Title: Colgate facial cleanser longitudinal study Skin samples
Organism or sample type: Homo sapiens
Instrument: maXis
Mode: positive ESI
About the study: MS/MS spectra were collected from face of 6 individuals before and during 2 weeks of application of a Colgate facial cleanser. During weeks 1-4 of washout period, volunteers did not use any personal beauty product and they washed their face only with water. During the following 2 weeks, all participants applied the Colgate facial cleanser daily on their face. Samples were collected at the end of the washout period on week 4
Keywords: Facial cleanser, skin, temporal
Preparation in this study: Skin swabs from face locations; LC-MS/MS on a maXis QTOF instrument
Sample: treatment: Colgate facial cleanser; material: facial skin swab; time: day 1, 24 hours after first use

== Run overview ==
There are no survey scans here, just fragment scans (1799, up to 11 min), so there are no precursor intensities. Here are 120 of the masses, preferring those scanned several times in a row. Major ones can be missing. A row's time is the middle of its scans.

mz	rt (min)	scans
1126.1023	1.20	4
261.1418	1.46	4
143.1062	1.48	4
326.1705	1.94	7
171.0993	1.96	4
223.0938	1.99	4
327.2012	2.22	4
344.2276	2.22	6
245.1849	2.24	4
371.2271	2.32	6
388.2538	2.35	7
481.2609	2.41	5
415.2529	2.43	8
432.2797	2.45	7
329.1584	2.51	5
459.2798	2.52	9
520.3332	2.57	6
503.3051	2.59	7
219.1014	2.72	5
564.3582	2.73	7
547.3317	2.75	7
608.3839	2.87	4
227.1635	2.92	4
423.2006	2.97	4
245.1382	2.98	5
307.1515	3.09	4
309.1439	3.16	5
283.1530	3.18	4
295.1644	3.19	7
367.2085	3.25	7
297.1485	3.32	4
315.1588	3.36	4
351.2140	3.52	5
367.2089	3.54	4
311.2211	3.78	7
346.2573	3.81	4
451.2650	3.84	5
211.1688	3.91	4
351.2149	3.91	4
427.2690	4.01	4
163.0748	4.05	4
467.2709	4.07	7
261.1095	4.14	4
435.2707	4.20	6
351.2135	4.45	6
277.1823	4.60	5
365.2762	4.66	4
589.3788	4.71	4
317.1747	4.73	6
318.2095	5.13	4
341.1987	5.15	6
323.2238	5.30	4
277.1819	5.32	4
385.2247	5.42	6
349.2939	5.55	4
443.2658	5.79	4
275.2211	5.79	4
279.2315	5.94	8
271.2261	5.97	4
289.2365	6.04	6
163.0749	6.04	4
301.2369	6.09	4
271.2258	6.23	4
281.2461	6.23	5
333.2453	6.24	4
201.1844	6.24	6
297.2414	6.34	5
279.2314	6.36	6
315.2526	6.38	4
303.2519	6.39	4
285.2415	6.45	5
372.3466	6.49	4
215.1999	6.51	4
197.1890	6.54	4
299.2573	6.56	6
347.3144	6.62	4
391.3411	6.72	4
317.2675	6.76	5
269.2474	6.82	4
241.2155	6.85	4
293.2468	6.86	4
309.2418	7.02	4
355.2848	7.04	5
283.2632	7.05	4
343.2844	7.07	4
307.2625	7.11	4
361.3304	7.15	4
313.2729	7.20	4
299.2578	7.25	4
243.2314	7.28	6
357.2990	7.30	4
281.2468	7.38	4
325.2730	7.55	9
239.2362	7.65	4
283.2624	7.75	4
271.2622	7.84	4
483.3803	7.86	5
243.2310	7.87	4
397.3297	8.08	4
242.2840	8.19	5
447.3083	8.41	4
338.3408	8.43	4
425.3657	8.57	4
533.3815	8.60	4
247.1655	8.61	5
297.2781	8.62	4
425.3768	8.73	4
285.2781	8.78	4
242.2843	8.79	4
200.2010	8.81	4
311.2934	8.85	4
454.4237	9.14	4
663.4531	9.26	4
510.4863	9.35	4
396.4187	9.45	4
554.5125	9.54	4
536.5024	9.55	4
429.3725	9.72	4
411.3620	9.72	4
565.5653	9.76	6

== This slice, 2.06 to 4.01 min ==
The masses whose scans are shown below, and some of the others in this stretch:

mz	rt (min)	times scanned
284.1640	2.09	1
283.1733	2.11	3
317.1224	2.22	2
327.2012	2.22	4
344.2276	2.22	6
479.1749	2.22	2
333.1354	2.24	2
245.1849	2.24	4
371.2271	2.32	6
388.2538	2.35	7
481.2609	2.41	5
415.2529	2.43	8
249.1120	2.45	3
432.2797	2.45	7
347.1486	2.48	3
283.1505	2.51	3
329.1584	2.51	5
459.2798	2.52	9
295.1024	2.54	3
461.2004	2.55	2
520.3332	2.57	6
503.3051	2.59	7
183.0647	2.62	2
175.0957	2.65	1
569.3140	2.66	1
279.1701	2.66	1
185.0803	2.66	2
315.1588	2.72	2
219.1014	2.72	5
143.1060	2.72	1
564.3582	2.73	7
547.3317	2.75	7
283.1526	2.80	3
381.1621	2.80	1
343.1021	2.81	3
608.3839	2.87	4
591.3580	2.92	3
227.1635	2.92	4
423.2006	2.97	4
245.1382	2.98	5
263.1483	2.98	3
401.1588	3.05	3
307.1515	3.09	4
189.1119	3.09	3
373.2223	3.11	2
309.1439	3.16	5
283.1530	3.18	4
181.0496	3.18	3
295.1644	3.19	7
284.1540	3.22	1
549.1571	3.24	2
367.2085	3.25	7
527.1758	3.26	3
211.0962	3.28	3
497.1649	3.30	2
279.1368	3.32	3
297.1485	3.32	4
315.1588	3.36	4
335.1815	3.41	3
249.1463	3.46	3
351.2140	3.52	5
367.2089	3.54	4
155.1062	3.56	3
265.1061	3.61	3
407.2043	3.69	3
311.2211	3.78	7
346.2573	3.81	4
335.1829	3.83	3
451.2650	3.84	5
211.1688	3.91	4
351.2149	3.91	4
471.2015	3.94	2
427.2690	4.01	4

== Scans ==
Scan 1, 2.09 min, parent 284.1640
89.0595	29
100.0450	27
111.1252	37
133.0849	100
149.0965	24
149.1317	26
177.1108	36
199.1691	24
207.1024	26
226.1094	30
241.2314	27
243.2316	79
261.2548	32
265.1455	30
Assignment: Best ion formula, uncertain: C18H22NO2+.

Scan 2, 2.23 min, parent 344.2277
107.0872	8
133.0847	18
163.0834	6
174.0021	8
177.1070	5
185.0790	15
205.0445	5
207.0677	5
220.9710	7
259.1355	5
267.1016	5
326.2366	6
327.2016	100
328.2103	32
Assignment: [M+NH4]+ of C14H30O8; best candidate, uncertain: heptaethylene glycol, OCCOCCOCCOCCOCCOCCOCCO. This scan alone may not settle the call. (p = 0.57).
Possible structures for C14H30O8 [M+NH4]+ (probability):
heptaethylene glycol, OCCOCCOCCOCCOCCOCCOCCO (0.57)
none of these (0.43)
Assigned peaks:
327.2016 C14H31O8+ (loss of NH3)
185.0790 C9H13O4+
133.0847 C6H13O3+

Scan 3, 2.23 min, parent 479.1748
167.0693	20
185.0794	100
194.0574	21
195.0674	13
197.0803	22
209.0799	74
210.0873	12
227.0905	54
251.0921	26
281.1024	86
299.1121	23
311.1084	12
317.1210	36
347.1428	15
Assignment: Tentative: Kelampayoside A (C20H30O13, [M+H]+), OC1C(O)C(COC2OCC(O)(CO)C2O)OC(Oc2cc(OC)c(OC)c(OC)c2)C1O, or a close isomer.
Assigned peaks:
299.1121 C14H19O7+ (loss of C6H12O6)
281.1024 C14H17O6+ (loss of C6H14O7)
251.0921 C13H15O5+
227.0905 C11H15O5+
209.0799 C11H13O4+
197.0803 C10H13O4+
185.0794 C9H13O4+
167.0693 C9H11O3+

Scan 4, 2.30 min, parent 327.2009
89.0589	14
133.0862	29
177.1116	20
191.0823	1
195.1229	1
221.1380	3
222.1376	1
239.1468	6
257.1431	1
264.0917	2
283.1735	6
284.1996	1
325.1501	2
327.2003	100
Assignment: Elutes with scan 2, and together they fit one molecule, C14H30O8, as [M+NH4]+ there and [M+H]+ here. That would make the ion C14H31O8+.
Assigned peaks:
327.2003 C14H31O8+ (precursor)
283.1735 C12H27O7+ (loss of C2H4O)
239.1468 C10H23O6+ (loss of C4H8O2)
221.1380 C10H21O5+ (loss of C4H10O3)
195.1229 C8H19O5+ (loss of C6H12O3)
177.1116 C8H17O4+ (loss of C6H14O4)
133.0862 C6H13O3+ (loss of C8H18O5)
89.0589 C4H9O2+

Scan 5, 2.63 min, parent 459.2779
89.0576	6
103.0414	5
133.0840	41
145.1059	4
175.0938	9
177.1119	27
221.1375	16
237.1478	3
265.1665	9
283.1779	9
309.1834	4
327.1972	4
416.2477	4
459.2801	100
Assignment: Ion formula C20H43O11+; adduct and structure open.

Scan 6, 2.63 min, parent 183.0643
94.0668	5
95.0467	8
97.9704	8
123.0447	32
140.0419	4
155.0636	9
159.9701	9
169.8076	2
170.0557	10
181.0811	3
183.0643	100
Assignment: [M+H]+ of C9H10O4, probably Syringaldehyde, COc1cc(C=O)cc(OC)c1O.

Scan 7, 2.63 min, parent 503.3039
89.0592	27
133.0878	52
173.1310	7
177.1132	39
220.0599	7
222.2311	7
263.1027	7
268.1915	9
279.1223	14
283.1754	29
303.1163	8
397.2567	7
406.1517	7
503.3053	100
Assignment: Ion formula C22H47O12+; adduct and structure open.

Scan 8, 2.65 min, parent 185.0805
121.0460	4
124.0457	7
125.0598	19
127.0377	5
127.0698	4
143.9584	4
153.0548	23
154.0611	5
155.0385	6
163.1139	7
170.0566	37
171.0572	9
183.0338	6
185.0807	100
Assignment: C9H13O4+; most likely C9H12O4 as [M+H]+. No structure assigned. This scan alone may not settle the call. (p = 0.93).
Possible structures for C9H12O4 [M+H]+ (probability):
3,4,5-Trimethoxyphenol, COc1cc(O)cc(OC)c1OC (0.19)
2,3,5-trimethoxyphenol, COc1cc(O)c(OC)c(OC)c1 (0.05)
ubiquinol-0, COc1c(O)cc(C)c(O)c1OC (0.04)
2,4,6-Trimethoxyphenol, COc1cc(OC)c(O)c(OC)c1 (0.04)
none of these (0.68)
Assigned peaks:
185.0807 C9H13O4+ (precursor)
153.0548 C8H9O3+ (loss of CH4O)
127.0377 C6H7O3+ (loss of C3H6O)
125.0598 C7H9O2+ (loss of C2H4O2)

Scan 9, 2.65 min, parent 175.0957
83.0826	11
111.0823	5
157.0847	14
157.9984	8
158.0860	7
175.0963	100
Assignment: Ion formula C8H15O4+; adduct and structure open. May be an in-source fragment.

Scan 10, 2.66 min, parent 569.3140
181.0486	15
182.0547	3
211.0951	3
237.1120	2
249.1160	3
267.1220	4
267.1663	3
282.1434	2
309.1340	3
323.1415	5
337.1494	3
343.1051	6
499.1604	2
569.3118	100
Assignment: Best ion formula, uncertain: C24H50NaO13+. This ion alone may not settle the call.

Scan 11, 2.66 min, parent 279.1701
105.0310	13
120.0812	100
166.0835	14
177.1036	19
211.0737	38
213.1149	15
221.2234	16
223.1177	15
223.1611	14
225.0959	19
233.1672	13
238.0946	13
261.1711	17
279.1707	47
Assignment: C15H23N2O3+; most likely C15H22N2O3 as [M+H]+. No structure assigned.

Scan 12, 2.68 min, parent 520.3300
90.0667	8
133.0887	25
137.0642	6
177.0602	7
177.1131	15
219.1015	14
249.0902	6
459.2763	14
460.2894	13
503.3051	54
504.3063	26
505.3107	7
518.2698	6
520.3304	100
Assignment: Ion formula C22H50NO12+; adduct and structure open. This scan alone may not settle the call. (p = 0.94).
Assigned peaks:
520.3304 C22H50NO12+ (precursor)
503.3051 C22H47O12+ (loss of NH3)
459.2763 C20H43O11+ (loss of C2H7NO)
219.1015 C13H15O3+
177.1131 C8H17O4+

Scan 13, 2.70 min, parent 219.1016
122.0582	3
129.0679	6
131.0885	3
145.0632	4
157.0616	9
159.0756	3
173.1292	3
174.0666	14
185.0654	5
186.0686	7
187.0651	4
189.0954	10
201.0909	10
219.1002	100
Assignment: Ion formula C13H15O3+; adduct and structure open.

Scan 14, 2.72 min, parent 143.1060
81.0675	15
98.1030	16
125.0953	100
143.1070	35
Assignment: C8H15O2+; most likely C8H14O2 as [M+H]+. No structure assigned. (p = 0.92).
Possible structures for C8H14O2 [M+H]+ (probability):
4-hydroxy-3,5-dimethylhex-5-enal, C=C(C)C(O)C(C)CC=O (0.15)
1-(2-methyloxolan-2-yl)propan-1-one, CCC(=O)C1(C)CCCO1 (0.04)
none of these (0.81)
Assigned peaks:
143.1070 C8H15O2+ (precursor)
125.0953 C8H13O+ (loss of H2O)

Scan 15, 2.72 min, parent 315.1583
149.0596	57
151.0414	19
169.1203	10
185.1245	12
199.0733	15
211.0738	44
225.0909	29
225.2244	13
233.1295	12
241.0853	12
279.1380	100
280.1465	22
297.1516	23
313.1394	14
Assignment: C19H23O4+; most likely C19H22O4 as [M+H]+. No structure assigned. (p = 0.80).
Assigned peaks:
279.1380 C19H19O2+ (loss of 2 H2O)
241.0853 C15H13O3+ (loss of C4H10O)
225.0909 C15H13O2+ (loss of C4H10O2)
211.0738 C14H11O2+ (loss of C5H12O2)
149.0596 C9H9O2+ (loss of C10H14O2)

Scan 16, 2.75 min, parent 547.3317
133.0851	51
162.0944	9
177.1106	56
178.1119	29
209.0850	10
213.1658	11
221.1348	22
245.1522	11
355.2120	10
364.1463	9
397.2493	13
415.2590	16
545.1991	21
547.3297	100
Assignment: [M+H]+ of C24H50O13, probably dodecaethylene glycol, OCCOCCOCCOCCOCCOCCOCCOCCOCCOCCOCCOCCO.

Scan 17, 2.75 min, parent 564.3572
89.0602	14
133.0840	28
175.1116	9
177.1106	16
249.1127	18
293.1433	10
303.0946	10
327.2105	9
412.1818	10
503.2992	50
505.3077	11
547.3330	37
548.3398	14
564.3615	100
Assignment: Comes out with scan 16, and the two masses fit one molecule, C24H50O13, as [M+H]+ there and [M+NH4]+ here. That would make the ion C24H54NO13+.

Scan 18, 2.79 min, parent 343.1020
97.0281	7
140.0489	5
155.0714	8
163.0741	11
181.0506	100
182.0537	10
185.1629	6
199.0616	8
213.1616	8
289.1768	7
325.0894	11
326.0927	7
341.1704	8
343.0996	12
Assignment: Best ion formula, uncertain: C15H19O9+. (p = 0.60).
Assigned peaks:
343.0996 C15H19O9+ (precursor)
325.0894 C15H17O8+ (loss of H2O)
181.0506 C9H9O4+ (loss of C6H10O5)
163.0741 C10H11O2+ (loss of C5H8O7)
97.0281 C5H5O2+

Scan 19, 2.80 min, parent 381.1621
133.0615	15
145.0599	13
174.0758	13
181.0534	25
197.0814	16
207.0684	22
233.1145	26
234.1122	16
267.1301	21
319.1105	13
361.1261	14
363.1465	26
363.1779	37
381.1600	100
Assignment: Low-mass fragments fit 145.0599 C5H9N2O3+.

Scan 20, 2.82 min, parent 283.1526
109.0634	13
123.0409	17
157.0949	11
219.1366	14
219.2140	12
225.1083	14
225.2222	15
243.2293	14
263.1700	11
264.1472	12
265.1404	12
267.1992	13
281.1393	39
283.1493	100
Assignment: Precursor loses CH2O2 + H2O to 219.1366.

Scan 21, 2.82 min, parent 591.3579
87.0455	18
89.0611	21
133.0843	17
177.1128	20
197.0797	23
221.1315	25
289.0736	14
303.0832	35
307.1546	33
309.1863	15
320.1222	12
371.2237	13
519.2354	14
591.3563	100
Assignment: Best ion formula, uncertain: C26H55O14+. This scan alone may not settle the call.

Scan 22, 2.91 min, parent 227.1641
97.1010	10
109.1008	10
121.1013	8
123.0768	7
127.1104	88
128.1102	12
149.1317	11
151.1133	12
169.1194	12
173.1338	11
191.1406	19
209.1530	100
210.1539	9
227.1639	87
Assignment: C13H23O3+; most likely C13H22O3 as [M+H]+. No structure assigned. (p = 0.91).
Assigned peaks:
227.1639 C13H23O3+ (precursor)
209.1530 C13H21O2+ (loss of H2O)
149.1317 C11H17+ (loss of C2H6O3)
127.1104 C8H15O+ (loss of C5H8O2)
121.1013 C9H13+ (loss of C4H10O3)
109.1008 C8H13+ (loss of C5H10O3)
97.1010 C7H13+ (loss of C6H10O3)

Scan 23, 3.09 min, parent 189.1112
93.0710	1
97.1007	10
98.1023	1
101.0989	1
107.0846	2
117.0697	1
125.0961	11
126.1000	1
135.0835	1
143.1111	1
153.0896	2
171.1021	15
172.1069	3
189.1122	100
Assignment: Putatively Azelaic acid (C9H16O4, [M+H]+): O=C(O)CCCCCCCC(=O)O Lipid shorthand: FA 9:1;O2.
Assigned peaks:
189.1122 C9H17O4+ (precursor)
171.1021 C9H15O3+ (loss of H2O)
153.0896 C9H13O2+ (loss of 2 H2O)
125.0961 C8H13O+ (loss of CH2O2 + H2O)
107.0846 C8H11+
97.1007 C7H13+ (loss of C2H4O4)
93.0710 C7H9+

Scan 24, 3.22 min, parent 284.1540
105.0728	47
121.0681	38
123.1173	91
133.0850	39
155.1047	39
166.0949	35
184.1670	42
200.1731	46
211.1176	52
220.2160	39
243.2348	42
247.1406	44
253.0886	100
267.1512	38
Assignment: Low-mass fragments fit 123.1173 C9H15+.

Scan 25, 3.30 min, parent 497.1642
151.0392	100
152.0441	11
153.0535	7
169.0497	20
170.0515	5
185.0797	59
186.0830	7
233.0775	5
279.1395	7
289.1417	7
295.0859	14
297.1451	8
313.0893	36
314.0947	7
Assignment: C23H29O12+; most likely C23H28O12 as [M+H]+. No structure assigned. (p = 0.97).
Possible structures for C23H28O12 [M+H]+ (probability):
COc1cc(C(=O)OCC2OC(Oc3cc(OC)c(OC)c(OC)c3)C(O)C(O)C2O)ccc1O (0.44)
none of these (0.56)
Assigned peaks:
313.0893 C14H17O8+ (loss of C9H12O4)
289.1417 C17H21O4+
279.1395 C19H19O2+
185.0797 C9H13O4+
169.0497 C8H9O4+
153.0535 C8H9O3+
151.0392 C8H7O3+

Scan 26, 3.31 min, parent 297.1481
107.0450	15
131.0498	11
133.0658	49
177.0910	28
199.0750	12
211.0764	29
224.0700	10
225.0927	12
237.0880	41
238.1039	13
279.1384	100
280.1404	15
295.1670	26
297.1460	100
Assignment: Ion formula C19H21O3+; adduct and structure open. (p = 0.99).
Assigned peaks:
297.1460 C19H21O3+ (precursor)
279.1384 C19H19O2+ (loss of H2O)
211.0764 C14H11O2+ (loss of C5H10O)
199.0750 C13H11O2+ (loss of C6H10O)
177.0910 C11H13O2+ (loss of C8H8O)
133.0658 C9H9O+ (loss of C10H12O2)
131.0498 C9H7O+ (loss of C10H14O2)

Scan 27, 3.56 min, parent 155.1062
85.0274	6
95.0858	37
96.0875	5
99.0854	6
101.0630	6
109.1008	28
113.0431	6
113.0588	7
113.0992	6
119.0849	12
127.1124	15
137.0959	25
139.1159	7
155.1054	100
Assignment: Ion formula C9H15O2+; adduct and structure open. (p = 1.00).
Assigned peaks:
155.1054 C9H15O2+ (precursor)
137.0959 C9H13O+ (loss of H2O)
127.1124 C8H15O+ (loss of CO)
119.0849 C9H11+ (loss of 2 H2O)
113.0588 C6H9O2+ (loss of C3H6)
109.1008 C8H13+ (loss of CH2O2)
95.0858 C7H11+ (loss of C2H4O2)
85.0274 C4H5O2+ (loss of C5H10)

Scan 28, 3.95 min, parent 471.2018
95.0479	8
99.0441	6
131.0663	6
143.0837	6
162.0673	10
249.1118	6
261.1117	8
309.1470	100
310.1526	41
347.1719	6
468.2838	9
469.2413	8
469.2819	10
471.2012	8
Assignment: Best ion formula, uncertain: C26H31O8+. (p = 0.58).
Assigned peaks:
471.2012 C26H31O8+ (precursor)
309.1470 C20H21O3+ (loss of C6H10O5)
261.1117 C15H17O4+
249.1118 C14H17O4+
99.0441 C5H7O2+
95.0479 C6H7O+

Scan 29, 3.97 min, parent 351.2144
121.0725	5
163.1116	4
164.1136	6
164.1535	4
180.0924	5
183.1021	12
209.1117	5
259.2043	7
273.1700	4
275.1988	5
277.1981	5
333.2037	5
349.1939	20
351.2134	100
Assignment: Best ion formula, uncertain: C20H31O5+. This scan alone may not settle the call.

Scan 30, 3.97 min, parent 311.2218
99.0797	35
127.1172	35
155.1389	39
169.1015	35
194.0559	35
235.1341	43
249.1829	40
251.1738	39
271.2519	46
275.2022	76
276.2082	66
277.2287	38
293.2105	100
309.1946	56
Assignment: Best ion formula, uncertain: C18H31O4+. Much of the strong signal is not assigned to this ion.

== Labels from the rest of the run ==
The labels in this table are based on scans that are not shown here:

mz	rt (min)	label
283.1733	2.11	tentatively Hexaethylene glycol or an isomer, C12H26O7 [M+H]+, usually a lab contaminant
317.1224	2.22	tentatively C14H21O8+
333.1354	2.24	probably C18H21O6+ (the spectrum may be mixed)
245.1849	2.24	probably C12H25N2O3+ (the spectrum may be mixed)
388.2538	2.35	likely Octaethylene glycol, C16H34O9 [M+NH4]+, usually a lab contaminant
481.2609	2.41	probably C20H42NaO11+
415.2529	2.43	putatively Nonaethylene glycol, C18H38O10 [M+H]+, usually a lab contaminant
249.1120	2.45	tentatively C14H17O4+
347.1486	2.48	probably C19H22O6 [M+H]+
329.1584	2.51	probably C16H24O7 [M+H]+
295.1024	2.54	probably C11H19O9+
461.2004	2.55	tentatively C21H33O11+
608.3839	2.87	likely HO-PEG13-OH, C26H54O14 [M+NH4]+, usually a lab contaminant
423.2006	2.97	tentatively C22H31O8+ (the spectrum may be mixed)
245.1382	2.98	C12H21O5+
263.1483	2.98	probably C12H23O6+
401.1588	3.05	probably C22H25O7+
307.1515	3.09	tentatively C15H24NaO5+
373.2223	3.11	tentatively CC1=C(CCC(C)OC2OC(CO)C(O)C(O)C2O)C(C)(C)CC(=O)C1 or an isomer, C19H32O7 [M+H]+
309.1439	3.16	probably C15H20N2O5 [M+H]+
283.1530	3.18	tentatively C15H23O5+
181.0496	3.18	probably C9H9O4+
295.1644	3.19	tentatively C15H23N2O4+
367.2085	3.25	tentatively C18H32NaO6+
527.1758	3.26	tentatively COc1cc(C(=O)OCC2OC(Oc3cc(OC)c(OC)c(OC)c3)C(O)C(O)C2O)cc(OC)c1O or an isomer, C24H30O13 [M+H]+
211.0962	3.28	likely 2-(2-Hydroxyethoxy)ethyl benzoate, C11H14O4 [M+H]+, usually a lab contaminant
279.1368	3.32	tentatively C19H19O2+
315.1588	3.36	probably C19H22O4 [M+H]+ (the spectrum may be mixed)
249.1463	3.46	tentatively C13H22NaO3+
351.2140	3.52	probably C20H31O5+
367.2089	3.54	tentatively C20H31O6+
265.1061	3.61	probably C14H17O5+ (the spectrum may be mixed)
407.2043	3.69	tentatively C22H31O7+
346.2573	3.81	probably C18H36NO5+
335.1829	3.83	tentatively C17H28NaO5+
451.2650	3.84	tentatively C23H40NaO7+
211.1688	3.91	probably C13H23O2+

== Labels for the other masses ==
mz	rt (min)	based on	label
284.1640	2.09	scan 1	tentatively C18H22NO2+
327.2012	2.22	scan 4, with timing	probably [M+H]+ of the molecule that gives 344.2276 (tentatively heptaethylene glycol), usually a lab contaminant
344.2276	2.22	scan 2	tentatively heptaethylene glycol, C14H30O8 [M+NH4]+, usually a lab contaminant
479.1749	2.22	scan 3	tentatively Kelampayoside A or an isomer, C20H30O13 [M+H]+
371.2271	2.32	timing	probably [M+H]+ of the molecule that gives 388.2538 (likely Octaethylene glycol), usually a lab contaminant
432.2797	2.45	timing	probably [M+NH4]+ of the molecule that gives 415.2529 (putatively Nonaethylene glycol), usually a lab contaminant
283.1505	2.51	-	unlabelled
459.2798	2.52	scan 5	probably C20H43O11+, in a PEG-type series, so probably a contaminant
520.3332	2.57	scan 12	probably C22H50NO12+
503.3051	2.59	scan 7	probably C22H47O12+, in a PEG-type series, so probably a contaminant
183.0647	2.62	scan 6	likely Syringaldehyde, C9H10O4 [M+H]+
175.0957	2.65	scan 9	probably C8H15O4+
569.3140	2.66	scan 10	tentatively C24H50NaO13+
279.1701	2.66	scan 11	probably C15H22N2O3 [M+H]+
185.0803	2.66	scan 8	probably C9H12O4 [M+H]+
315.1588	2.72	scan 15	probably C19H22O4 [M+H]+
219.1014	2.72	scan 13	probably C13H15O3+
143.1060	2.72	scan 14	probably C8H14O2 [M+H]+
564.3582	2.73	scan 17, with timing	probably [M+NH4]+ of the molecule that gives 547.3317 (likely dodecaethylene glycol), usually a lab contaminant
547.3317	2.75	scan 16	likely dodecaethylene glycol, C24H50O13 [M+H]+, usually a lab contaminant
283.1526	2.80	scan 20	unlabelled
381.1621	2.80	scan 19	unlabelled
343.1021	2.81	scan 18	tentatively C15H19O9+
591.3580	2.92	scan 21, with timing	probably [M+H]+ of the molecule that gives 608.3839 (likely HO-PEG13-OH), usually a lab contaminant
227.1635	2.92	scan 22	probably C13H22O3 [M+H]+
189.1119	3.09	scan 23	putatively Azelaic acid, C9H16O4 [M+H]+
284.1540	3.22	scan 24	unlabelled
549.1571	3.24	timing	probably [M+Na]+ of the molecule that gives 527.1758 (C24H30O13)
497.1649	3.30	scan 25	probably C23H28O12 [M+H]+
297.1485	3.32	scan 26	C19H21O3+
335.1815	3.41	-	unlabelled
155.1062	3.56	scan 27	C9H15O2+
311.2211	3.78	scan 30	tentatively C18H31O4+ (the spectrum may be mixed)
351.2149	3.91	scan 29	tentatively C20H31O5+
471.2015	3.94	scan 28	tentatively C26H31O8+
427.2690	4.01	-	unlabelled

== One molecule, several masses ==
- At 2.22 min, 2 masses probably come from one molecule, tentatively heptaethylene glycol (C14H30O8), usually a lab contaminant: 344.2276 [M+NH4]+ and 327.2012 [M+H]+.
- At 2.35 min, 2 masses probably come from one molecule, likely Octaethylene glycol (C16H34O9), usually a lab contaminant: 388.2538 [M+NH4]+ and 371.2271 [M+H]+.
- At 2.43 min, 2 masses probably come from one molecule, putatively Nonaethylene glycol (C18H38O10), usually a lab contaminant: 415.2529 [M+H]+ and 432.2797 [M+NH4]+.
- At 2.75 min, 2 masses probably come from one molecule, likely dodecaethylene glycol (C24H50O13), usually a lab contaminant: 547.3317 [M+H]+ and 564.3582 [M+NH4]+.
- At 2.87 min, 2 masses probably come from one molecule, likely HO-PEG13-OH (C26H54O14), usually a lab contaminant: 608.3839 [M+NH4]+ and 591.3580 [M+H]+.
- At 3.26 min, 2 masses probably come from one molecule, tentatively COc1cc(C(=O)OCC2OC(Oc3cc(OC)c(OC)c(OC)c3)C(O)C(O)C2O)cc(OC)c1O or an isomer (C24H30O13): 527.1758 [M+H]+ and 549.1571 [M+Na]+.